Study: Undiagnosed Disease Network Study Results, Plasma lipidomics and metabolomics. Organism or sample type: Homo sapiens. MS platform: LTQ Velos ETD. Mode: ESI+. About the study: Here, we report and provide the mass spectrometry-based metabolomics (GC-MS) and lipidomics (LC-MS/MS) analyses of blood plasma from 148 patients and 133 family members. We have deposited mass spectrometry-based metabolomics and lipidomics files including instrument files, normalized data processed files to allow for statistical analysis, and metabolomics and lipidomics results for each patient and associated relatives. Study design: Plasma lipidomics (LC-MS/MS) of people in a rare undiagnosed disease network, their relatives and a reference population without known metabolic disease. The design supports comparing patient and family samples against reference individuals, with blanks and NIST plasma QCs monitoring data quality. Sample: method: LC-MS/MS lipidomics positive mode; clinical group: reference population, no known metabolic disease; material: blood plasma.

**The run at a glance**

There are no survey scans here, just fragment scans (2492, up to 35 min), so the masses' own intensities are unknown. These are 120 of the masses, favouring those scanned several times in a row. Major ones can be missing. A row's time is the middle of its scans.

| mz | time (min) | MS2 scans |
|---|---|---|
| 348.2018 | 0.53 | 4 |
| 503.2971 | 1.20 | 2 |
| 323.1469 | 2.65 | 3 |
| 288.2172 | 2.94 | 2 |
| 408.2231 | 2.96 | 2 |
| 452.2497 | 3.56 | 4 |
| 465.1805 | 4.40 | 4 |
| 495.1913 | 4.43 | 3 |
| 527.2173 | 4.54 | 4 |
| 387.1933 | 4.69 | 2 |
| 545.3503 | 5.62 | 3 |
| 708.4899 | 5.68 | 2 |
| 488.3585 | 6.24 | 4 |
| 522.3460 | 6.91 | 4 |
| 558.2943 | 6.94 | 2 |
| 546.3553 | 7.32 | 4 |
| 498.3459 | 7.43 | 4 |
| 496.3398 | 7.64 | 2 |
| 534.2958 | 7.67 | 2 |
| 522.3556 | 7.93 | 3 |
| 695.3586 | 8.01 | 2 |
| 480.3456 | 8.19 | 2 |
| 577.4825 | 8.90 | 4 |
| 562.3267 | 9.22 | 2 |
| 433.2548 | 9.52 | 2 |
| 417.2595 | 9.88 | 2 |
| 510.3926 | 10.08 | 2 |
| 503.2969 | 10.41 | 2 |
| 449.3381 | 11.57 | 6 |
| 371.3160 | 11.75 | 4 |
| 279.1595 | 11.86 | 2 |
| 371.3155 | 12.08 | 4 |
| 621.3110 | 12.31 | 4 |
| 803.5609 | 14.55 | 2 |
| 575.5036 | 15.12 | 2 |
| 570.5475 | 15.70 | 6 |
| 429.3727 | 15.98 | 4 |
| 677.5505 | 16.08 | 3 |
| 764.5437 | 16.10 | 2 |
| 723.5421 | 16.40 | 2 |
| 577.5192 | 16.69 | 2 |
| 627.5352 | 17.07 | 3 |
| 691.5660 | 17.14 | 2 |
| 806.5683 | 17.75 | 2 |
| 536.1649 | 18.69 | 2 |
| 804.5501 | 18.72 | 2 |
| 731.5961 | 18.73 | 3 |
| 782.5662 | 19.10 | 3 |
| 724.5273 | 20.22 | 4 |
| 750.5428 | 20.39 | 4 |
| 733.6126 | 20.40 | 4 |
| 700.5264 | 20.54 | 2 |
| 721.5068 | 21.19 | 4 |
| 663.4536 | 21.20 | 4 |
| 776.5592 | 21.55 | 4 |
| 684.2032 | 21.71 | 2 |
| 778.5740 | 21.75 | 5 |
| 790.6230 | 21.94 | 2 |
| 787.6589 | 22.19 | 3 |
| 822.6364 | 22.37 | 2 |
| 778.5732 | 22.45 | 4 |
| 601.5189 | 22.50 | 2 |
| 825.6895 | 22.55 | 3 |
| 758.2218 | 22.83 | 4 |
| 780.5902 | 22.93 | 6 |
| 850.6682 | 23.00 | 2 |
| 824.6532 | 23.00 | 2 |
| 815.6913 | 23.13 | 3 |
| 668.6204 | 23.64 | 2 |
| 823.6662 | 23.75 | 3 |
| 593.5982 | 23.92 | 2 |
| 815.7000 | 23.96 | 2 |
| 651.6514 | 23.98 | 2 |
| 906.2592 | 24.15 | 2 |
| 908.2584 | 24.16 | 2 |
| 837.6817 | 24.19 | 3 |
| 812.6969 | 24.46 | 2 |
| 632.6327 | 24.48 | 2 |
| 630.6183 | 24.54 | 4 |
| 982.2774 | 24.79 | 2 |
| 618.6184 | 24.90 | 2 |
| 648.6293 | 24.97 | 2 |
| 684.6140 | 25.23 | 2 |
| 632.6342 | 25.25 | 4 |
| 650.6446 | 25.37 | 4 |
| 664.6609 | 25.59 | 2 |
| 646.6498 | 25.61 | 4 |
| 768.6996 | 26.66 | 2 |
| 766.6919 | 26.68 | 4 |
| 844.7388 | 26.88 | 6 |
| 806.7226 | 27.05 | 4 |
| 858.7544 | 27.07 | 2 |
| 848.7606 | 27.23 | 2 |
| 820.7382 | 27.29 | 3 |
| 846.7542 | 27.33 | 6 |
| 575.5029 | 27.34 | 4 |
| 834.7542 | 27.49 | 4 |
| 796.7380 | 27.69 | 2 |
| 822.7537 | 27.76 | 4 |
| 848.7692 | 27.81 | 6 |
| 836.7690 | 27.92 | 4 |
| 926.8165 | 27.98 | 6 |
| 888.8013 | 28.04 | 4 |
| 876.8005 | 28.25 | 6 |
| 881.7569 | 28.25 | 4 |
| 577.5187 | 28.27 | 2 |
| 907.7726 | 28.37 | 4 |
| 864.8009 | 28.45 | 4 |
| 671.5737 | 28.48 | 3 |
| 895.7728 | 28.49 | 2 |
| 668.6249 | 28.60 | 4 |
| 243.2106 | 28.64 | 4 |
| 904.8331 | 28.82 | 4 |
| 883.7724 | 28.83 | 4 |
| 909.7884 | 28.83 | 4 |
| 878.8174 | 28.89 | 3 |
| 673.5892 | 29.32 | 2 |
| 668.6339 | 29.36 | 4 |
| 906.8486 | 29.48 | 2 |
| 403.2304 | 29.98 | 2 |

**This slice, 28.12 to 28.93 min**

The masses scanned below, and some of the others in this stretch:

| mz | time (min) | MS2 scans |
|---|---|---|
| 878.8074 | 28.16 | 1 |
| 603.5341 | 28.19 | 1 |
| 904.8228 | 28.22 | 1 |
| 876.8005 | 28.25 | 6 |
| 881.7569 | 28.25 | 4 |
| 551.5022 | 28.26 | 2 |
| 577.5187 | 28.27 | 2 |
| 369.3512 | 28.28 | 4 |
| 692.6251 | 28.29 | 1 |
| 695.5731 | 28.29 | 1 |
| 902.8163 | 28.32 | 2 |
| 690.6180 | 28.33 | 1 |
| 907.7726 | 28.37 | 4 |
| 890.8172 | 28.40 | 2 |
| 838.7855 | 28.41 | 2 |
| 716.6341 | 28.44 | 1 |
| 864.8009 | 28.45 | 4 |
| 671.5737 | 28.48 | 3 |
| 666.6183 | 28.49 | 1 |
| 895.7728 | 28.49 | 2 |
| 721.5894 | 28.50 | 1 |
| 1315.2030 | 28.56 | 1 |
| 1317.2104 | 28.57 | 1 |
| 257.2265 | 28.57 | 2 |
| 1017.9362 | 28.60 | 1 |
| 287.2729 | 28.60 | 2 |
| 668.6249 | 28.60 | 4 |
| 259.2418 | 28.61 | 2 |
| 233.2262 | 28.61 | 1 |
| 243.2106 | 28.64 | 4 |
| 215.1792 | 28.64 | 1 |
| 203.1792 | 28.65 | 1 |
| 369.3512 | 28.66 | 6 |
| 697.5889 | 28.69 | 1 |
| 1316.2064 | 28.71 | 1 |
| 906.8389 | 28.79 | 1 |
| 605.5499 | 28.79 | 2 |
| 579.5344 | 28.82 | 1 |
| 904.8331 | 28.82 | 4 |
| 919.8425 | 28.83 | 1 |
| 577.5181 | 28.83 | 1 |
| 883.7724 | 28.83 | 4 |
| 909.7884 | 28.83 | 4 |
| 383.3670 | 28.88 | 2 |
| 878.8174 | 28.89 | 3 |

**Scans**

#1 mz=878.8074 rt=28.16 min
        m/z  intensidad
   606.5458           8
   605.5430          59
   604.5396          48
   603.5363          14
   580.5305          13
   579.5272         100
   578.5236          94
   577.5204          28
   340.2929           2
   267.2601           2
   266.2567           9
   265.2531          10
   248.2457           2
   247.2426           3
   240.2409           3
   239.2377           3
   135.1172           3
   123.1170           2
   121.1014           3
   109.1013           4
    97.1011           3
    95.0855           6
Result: Composition C55H106NO6+; not identified further. What was isolated is the M+2 isotope of that ion.

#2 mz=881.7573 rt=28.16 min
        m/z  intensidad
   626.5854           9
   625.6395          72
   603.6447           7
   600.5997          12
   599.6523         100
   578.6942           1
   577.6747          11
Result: Ion C55H102NaO6+, likely [M+Na]+ of C55H102O6; structure open. A better scan would help confirm this.
Peaks:
599.6523 = C43H83+
603.6447 = C42H83O+

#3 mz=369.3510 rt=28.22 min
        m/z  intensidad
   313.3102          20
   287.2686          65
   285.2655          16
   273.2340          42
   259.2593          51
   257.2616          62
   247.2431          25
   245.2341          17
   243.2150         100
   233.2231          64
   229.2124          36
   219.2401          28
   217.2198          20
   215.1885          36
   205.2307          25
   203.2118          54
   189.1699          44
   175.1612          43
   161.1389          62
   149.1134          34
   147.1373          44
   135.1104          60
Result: Ion formula probably C27H45+. A better scan would help confirm this. Much of the strong signal is not assigned to this ion.

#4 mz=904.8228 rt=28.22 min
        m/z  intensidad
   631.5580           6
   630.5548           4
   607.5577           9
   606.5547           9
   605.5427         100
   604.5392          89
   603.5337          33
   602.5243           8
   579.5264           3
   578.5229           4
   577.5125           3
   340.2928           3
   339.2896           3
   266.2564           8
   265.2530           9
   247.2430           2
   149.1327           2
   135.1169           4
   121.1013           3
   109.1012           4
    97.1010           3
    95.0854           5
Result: Composition C57H108NO6+; not identified further. What was isolated is the M+2 isotope of that ion.

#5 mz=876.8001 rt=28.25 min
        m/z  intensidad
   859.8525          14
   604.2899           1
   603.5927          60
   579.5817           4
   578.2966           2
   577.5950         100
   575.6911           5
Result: Elutes with scan 2, and the two masses fit one molecule, C55H102O6, as [M+Na]+ there and [M+NH4]+ here. The ion is then C55H106NO6+.
Peaks:
577.5950 = C39H77O2+

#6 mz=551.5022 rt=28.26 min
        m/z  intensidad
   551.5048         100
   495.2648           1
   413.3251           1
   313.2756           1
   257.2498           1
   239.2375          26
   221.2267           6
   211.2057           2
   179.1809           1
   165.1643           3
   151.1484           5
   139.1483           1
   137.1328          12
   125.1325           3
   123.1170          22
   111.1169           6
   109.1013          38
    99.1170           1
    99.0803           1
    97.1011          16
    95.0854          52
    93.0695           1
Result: Composition C35H67O4+; not identified further.
Peaks:
95.0854 = C7H11+
97.1011 = C7H13+
109.1013 = C8H13+
111.1169 = C8H15+
123.1170 = C9H15+
125.1325 = C9H17+
137.1328 = C10H17+
151.1484 = C11H19+
165.1643 = C12H21+
211.2057 = C14H27O+
221.2267 = C16H29+
239.2375 = C16H31O+
551.5048 = precursor

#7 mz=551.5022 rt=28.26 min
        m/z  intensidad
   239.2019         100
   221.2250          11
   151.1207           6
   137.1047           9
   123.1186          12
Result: Ion formula probably C35H67O4+. A better scan would help confirm this.
Peaks:
239.2019 = C15H27O2+

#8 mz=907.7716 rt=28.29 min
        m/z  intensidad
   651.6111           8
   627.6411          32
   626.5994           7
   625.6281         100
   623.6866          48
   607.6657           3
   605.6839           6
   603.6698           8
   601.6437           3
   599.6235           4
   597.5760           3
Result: Ion C57H104NaO6+, likely [M+Na]+ of C57H104O6; structure open. A better scan would help confirm this.
Peaks:
627.6411 = C42H84NaO+
651.6111 = C45H79O2+

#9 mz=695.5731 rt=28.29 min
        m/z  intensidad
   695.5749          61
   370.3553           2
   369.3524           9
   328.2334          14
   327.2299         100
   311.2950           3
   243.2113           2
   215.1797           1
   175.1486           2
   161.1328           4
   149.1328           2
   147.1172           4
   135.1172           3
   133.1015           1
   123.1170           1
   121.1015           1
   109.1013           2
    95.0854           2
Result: Likely the lipid CE 20:4 (C47H76O2, [M+Na]+).
Peaks:
161.1328 = C12H17+
327.2299 = C20H32NaO2+
369.3524 = C27H45+
695.5749 = precursor

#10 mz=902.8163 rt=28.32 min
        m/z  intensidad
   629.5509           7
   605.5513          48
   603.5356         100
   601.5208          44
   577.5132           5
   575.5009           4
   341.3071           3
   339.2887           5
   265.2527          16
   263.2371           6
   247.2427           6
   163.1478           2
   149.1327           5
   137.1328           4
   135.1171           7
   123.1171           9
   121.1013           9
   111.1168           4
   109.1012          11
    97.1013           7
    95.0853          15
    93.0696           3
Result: Elutes with scan 8, and the two masses fit one molecule, C57H104O6, as [M+Na]+ there and [M+NH4]+ here. Lipid: TG 54:3 (C57H104O6, [M+NH4]+).
Peaks:
95.0853 = C7H11+
97.1013 = C7H13+
109.1012 = C8H13+
111.1168 = C8H15+
121.1013 = C9H13+
123.1171 = C9H15+
135.1171 = C10H15+
137.1328 = C10H17+
149.1327 = C11H17+
247.2427 = C18H31+
263.2371 = C18H31O+
265.2527 = C18H33O+
339.2887 = C21H39O3+
601.5208 = C39H69O4+
603.5356 = C39H71O4+
605.5513 = C39H73O4+
629.5509 = C41H73O4+

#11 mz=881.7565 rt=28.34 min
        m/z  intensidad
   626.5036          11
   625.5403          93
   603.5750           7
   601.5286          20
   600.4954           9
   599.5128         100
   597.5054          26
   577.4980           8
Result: Composition C55H102NaO6+; not identified further. A better scan would help confirm this.

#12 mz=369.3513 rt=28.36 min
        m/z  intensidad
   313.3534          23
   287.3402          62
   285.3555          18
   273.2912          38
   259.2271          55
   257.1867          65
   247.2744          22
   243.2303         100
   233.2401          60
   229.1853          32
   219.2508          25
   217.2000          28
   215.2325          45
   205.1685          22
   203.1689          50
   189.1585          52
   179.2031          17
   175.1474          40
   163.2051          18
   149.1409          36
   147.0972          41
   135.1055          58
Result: Ion formula probably C27H45+. A better scan would help confirm this. Much of the strong signal is not assigned to this ion.

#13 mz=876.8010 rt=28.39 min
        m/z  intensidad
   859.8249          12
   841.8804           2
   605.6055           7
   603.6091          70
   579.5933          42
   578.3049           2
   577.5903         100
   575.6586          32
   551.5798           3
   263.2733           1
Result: This mass peaks at the same time as that of scan 2, and together they fit one molecule, C55H102O6, as [M+Na]+ there and [M+NH4]+ here. So this ion is probably C55H106NO6+.
Peaks:
577.5903 = C39H77O2+
603.6091 = C41H79O2+

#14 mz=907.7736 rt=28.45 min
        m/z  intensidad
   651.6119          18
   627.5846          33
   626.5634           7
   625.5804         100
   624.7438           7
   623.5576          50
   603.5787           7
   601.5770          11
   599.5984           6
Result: Appears at about the same time as scan 10, and together they fit one molecule, C57H104O6, as [M+NH4]+ there and [M+Na]+ here. The ion is then C57H104NaO6+.

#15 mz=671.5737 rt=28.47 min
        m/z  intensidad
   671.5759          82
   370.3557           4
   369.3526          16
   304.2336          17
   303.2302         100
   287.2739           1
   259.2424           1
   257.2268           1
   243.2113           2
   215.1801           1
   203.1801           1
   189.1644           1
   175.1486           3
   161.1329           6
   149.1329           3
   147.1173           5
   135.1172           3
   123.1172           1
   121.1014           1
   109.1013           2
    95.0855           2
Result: A weak lead: CE 18:2, C45H76O2, [M+Na]+.
Peaks:
147.1173 = C11H15+
161.1329 = C12H17+
303.2302 = C18H32NaO2+
369.3526 = C27H45+
671.5759 = precursor

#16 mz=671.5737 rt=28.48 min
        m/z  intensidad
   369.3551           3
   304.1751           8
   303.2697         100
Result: A weak lead: CE 18:2, C45H76O2, [M+Na]+. A better scan would help confirm this.
Peaks:
303.2697 = C21H35O+

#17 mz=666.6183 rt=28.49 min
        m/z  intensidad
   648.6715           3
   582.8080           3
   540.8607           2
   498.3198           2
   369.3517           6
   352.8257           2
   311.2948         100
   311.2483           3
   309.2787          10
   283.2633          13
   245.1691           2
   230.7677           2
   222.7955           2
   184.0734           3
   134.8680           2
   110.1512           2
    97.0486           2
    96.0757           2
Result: Appears at about the same time as scan 15, and the two masses fit one molecule, C45H76O2, as [M+Na]+ there and [M+NH4]+ here. A weak lead: CE 18:2, C45H76O2, [M+NH4]+. A better scan would help confirm this.
Peaks:
283.2633 = C18H35O2+
309.2787 = C20H37O2+
311.2948 = C20H39O2+
369.3517 = C27H45+

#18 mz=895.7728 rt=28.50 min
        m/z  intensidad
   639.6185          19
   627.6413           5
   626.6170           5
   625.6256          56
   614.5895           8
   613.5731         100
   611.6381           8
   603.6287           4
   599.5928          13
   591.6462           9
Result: Composition C56H104NaO6+; not identified further. A better scan would help confirm this.

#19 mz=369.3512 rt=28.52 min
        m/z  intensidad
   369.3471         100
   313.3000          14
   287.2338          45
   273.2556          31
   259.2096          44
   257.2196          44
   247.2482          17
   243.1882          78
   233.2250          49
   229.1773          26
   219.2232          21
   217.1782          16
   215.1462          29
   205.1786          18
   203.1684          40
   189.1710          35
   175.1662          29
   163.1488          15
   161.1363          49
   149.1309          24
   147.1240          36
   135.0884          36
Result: Low-mass fragments fit 163.1488 C12H19+, 147.1240 C5H15N4O+.

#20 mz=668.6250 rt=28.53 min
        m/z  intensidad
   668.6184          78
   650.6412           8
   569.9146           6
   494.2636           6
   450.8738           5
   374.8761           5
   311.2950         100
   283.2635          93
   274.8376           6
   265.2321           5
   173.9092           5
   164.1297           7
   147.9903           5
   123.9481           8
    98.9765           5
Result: A weak lead: CE 18:2, C45H76O2, [M+NH4]+. What was isolated is the M+2 isotope of that ion.

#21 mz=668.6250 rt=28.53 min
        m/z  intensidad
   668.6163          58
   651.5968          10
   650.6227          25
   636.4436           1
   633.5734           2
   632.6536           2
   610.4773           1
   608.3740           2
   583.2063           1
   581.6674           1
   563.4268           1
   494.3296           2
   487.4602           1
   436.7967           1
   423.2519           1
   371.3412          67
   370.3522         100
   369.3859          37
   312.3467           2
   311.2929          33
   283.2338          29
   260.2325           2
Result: Ion formula probably C45H80NO2+. What was isolated is the M+2 isotope of that ion.

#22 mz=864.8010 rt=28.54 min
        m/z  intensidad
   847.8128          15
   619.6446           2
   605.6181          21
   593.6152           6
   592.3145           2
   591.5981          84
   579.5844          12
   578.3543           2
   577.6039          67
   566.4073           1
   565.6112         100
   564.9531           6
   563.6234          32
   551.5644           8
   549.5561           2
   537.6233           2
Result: Composition C54H106NO6+; not identified further. A better scan would help confirm this.

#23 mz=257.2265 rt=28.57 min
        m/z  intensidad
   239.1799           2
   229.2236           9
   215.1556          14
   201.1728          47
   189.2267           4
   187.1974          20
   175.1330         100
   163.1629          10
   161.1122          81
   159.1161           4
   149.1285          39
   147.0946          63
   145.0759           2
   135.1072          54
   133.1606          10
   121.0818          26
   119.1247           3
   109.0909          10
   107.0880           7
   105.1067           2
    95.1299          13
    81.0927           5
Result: Composition C19H29+; not identified further. A better scan would help confirm this. Much of the strong signal is not assigned to this ion.

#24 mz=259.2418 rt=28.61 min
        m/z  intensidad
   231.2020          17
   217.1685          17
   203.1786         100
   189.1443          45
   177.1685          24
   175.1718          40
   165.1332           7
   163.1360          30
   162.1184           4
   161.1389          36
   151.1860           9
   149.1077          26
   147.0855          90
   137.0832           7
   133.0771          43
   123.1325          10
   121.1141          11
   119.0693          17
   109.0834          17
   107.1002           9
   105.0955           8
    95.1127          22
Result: Ion formula probably C19H31+. Much of the strong signal is not assigned to this ion.

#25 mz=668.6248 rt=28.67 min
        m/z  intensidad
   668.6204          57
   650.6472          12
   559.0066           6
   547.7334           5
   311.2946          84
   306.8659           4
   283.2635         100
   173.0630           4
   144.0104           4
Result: A weak lead: CE 18:2, C45H76O2, [M+NH4]+. What was isolated is the M+2 isotope of that ion.

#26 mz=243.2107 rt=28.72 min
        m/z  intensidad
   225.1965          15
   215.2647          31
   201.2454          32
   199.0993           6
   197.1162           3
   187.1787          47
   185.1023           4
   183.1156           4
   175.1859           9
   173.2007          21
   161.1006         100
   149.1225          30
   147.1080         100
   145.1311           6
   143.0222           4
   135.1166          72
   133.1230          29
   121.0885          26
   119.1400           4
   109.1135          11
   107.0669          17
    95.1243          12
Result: Low-mass fragments fit 135.1166 C10H15+.

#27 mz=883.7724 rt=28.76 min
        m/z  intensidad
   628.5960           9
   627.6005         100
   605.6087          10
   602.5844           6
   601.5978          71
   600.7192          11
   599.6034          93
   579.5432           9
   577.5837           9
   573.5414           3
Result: Composition C55H104NaO6+; not identified further. A better scan would help confirm this.

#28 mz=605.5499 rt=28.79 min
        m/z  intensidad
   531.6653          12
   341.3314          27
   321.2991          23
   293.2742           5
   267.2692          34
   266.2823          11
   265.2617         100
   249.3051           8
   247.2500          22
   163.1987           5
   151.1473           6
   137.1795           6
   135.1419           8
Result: Composition C39H73O4+; not identified further. A better scan would help confirm this.

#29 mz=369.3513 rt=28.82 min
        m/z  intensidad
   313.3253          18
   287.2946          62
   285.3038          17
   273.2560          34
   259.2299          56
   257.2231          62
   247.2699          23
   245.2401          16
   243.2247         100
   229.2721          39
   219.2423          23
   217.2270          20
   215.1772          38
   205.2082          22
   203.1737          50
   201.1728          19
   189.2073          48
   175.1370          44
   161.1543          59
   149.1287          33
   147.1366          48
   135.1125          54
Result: Ion formula probably C27H45+. A better scan would help confirm this. Much of the strong signal is not assigned to this ion.

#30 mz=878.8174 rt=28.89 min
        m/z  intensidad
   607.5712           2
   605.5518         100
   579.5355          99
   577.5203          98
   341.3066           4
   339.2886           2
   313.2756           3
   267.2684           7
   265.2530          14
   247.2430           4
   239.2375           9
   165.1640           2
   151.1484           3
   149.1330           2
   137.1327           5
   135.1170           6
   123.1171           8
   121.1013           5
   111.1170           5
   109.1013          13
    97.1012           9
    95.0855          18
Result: triacylglycerol; TG 52:1; C55H104O6; [M+NH4]+.
Peaks:
95.0855 = C7H11+
97.1012 = C7H13+
109.1013 = C8H13+
111.1170 = C8H15+
121.1013 = C9H13+
123.1171 = C9H15+
135.1170 = C10H15+
137.1327 = C10H17+
239.2375 = C16H31O+
247.2430 = C18H31+
265.2530 = C18H33O+
267.2684 = C18H35O+
577.5203 = C37H69O4+
579.5355 = C37H71O4+
605.5518 = C39H73O4+

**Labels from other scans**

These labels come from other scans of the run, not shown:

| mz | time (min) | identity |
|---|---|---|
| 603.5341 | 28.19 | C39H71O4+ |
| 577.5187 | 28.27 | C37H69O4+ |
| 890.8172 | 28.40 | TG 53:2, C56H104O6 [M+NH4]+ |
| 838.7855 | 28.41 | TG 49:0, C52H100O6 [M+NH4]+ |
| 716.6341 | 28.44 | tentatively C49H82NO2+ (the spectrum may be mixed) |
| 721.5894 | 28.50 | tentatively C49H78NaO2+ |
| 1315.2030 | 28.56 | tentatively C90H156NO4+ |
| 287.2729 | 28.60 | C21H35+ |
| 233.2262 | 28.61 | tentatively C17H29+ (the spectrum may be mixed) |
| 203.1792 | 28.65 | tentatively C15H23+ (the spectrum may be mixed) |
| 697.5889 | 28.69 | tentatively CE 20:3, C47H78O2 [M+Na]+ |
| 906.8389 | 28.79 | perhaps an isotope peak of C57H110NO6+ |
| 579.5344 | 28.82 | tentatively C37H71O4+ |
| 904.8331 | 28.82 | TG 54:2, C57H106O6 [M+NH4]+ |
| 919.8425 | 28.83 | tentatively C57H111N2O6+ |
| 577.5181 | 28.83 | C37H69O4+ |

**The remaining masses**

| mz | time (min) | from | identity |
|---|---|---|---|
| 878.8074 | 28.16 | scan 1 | perhaps an isotope peak of C55H106NO6+ |
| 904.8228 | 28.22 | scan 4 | perhaps an isotope peak of C57H108NO6+ |
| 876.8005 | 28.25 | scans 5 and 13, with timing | probably [M+NH4]+ of the molecule that gives 881.7569 (C55H102O6) |
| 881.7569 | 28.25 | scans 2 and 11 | probably C55H102O6 [M+Na]+ |
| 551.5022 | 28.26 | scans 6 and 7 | C35H67O4+ |
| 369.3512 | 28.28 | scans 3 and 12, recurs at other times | tentatively C27H45+ (the spectrum may be mixed) (perhaps background, or a peak's tail) |
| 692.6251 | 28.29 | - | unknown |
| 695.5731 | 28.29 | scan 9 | likely CE 20:4, C47H76O2 [M+Na]+ |
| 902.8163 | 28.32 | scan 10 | TG 54:3, C57H104O6 [M+NH4]+ |
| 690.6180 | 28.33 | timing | probably [M+NH4]+ of the molecule that gives 695.5731 (likely CE 20:4) |
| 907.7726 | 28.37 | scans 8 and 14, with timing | probably [M+Na]+ of the molecule that gives 902.8163 (TG 54:3) |
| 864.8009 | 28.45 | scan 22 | probably C54H106NO6+ |
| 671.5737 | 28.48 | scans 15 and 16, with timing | probably [M+Na]+ of the molecule that gives 666.6183 (tentatively CE 18:2) |
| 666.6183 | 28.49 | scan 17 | tentatively CE 18:2, C45H76O2 [M+NH4]+ |
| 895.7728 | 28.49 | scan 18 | probably C56H104NaO6+ |
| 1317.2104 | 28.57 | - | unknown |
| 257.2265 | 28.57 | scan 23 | probably C19H29+ (the spectrum may be mixed) |
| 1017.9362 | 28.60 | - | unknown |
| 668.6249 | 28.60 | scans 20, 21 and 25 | perhaps an isotope peak of C45H80NO2+ |
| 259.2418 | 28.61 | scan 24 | tentatively C19H31+ (the spectrum may be mixed) |
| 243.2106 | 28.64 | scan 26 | unknown |
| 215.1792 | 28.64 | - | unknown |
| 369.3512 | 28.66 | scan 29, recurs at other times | tentatively C27H45+ (the spectrum may be mixed) (perhaps background, or a peak's tail) |
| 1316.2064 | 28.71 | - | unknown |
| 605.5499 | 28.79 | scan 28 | probably C39H73O4+ |
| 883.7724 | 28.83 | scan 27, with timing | probably [M+Na]+ of the molecule that gives 878.8174 (TG 52:1) |
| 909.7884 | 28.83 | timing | probably [M+Na]+ of the molecule that gives 904.8331 (TG 54:2) |
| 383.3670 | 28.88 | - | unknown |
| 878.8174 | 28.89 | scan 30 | TG 52:1, C55H104O6 [M+NH4]+ |

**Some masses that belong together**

- At 28.25 min, 2 masses probably come from one molecule, C55H102O6: 881.7569 [M+Na]+ and 876.8005 [M+NH4]+.
- At 28.29 min, 2 masses probably come from one molecule, likely CE 20:4 (C47H76O2): 695.5731 [M+Na]+ and 690.6180 [M+NH4]+.
- At 28.32 min, 2 masses probably come from one molecule, TG 54:3 (C57H104O6): 902.8163 [M+NH4]+ and 907.7726 [M+Na]+.
- At 28.49 min, 2 masses probably come from one molecule, tentatively CE 18:2 (C45H76O2): 666.6183 [M+NH4]+ and 671.5737 [M+Na]+.
- At 28.82 min, 2 masses probably come from one molecule, TG 54:2 (C57H106O6): 904.8331 [M+NH4]+ and 909.7884 [M+Na]+.
- At 28.89 min, 2 masses probably come from one molecule, TG 52:1 (C55H104O6): 878.8174 [M+NH4]+ and 883.7724 [M+Na]+.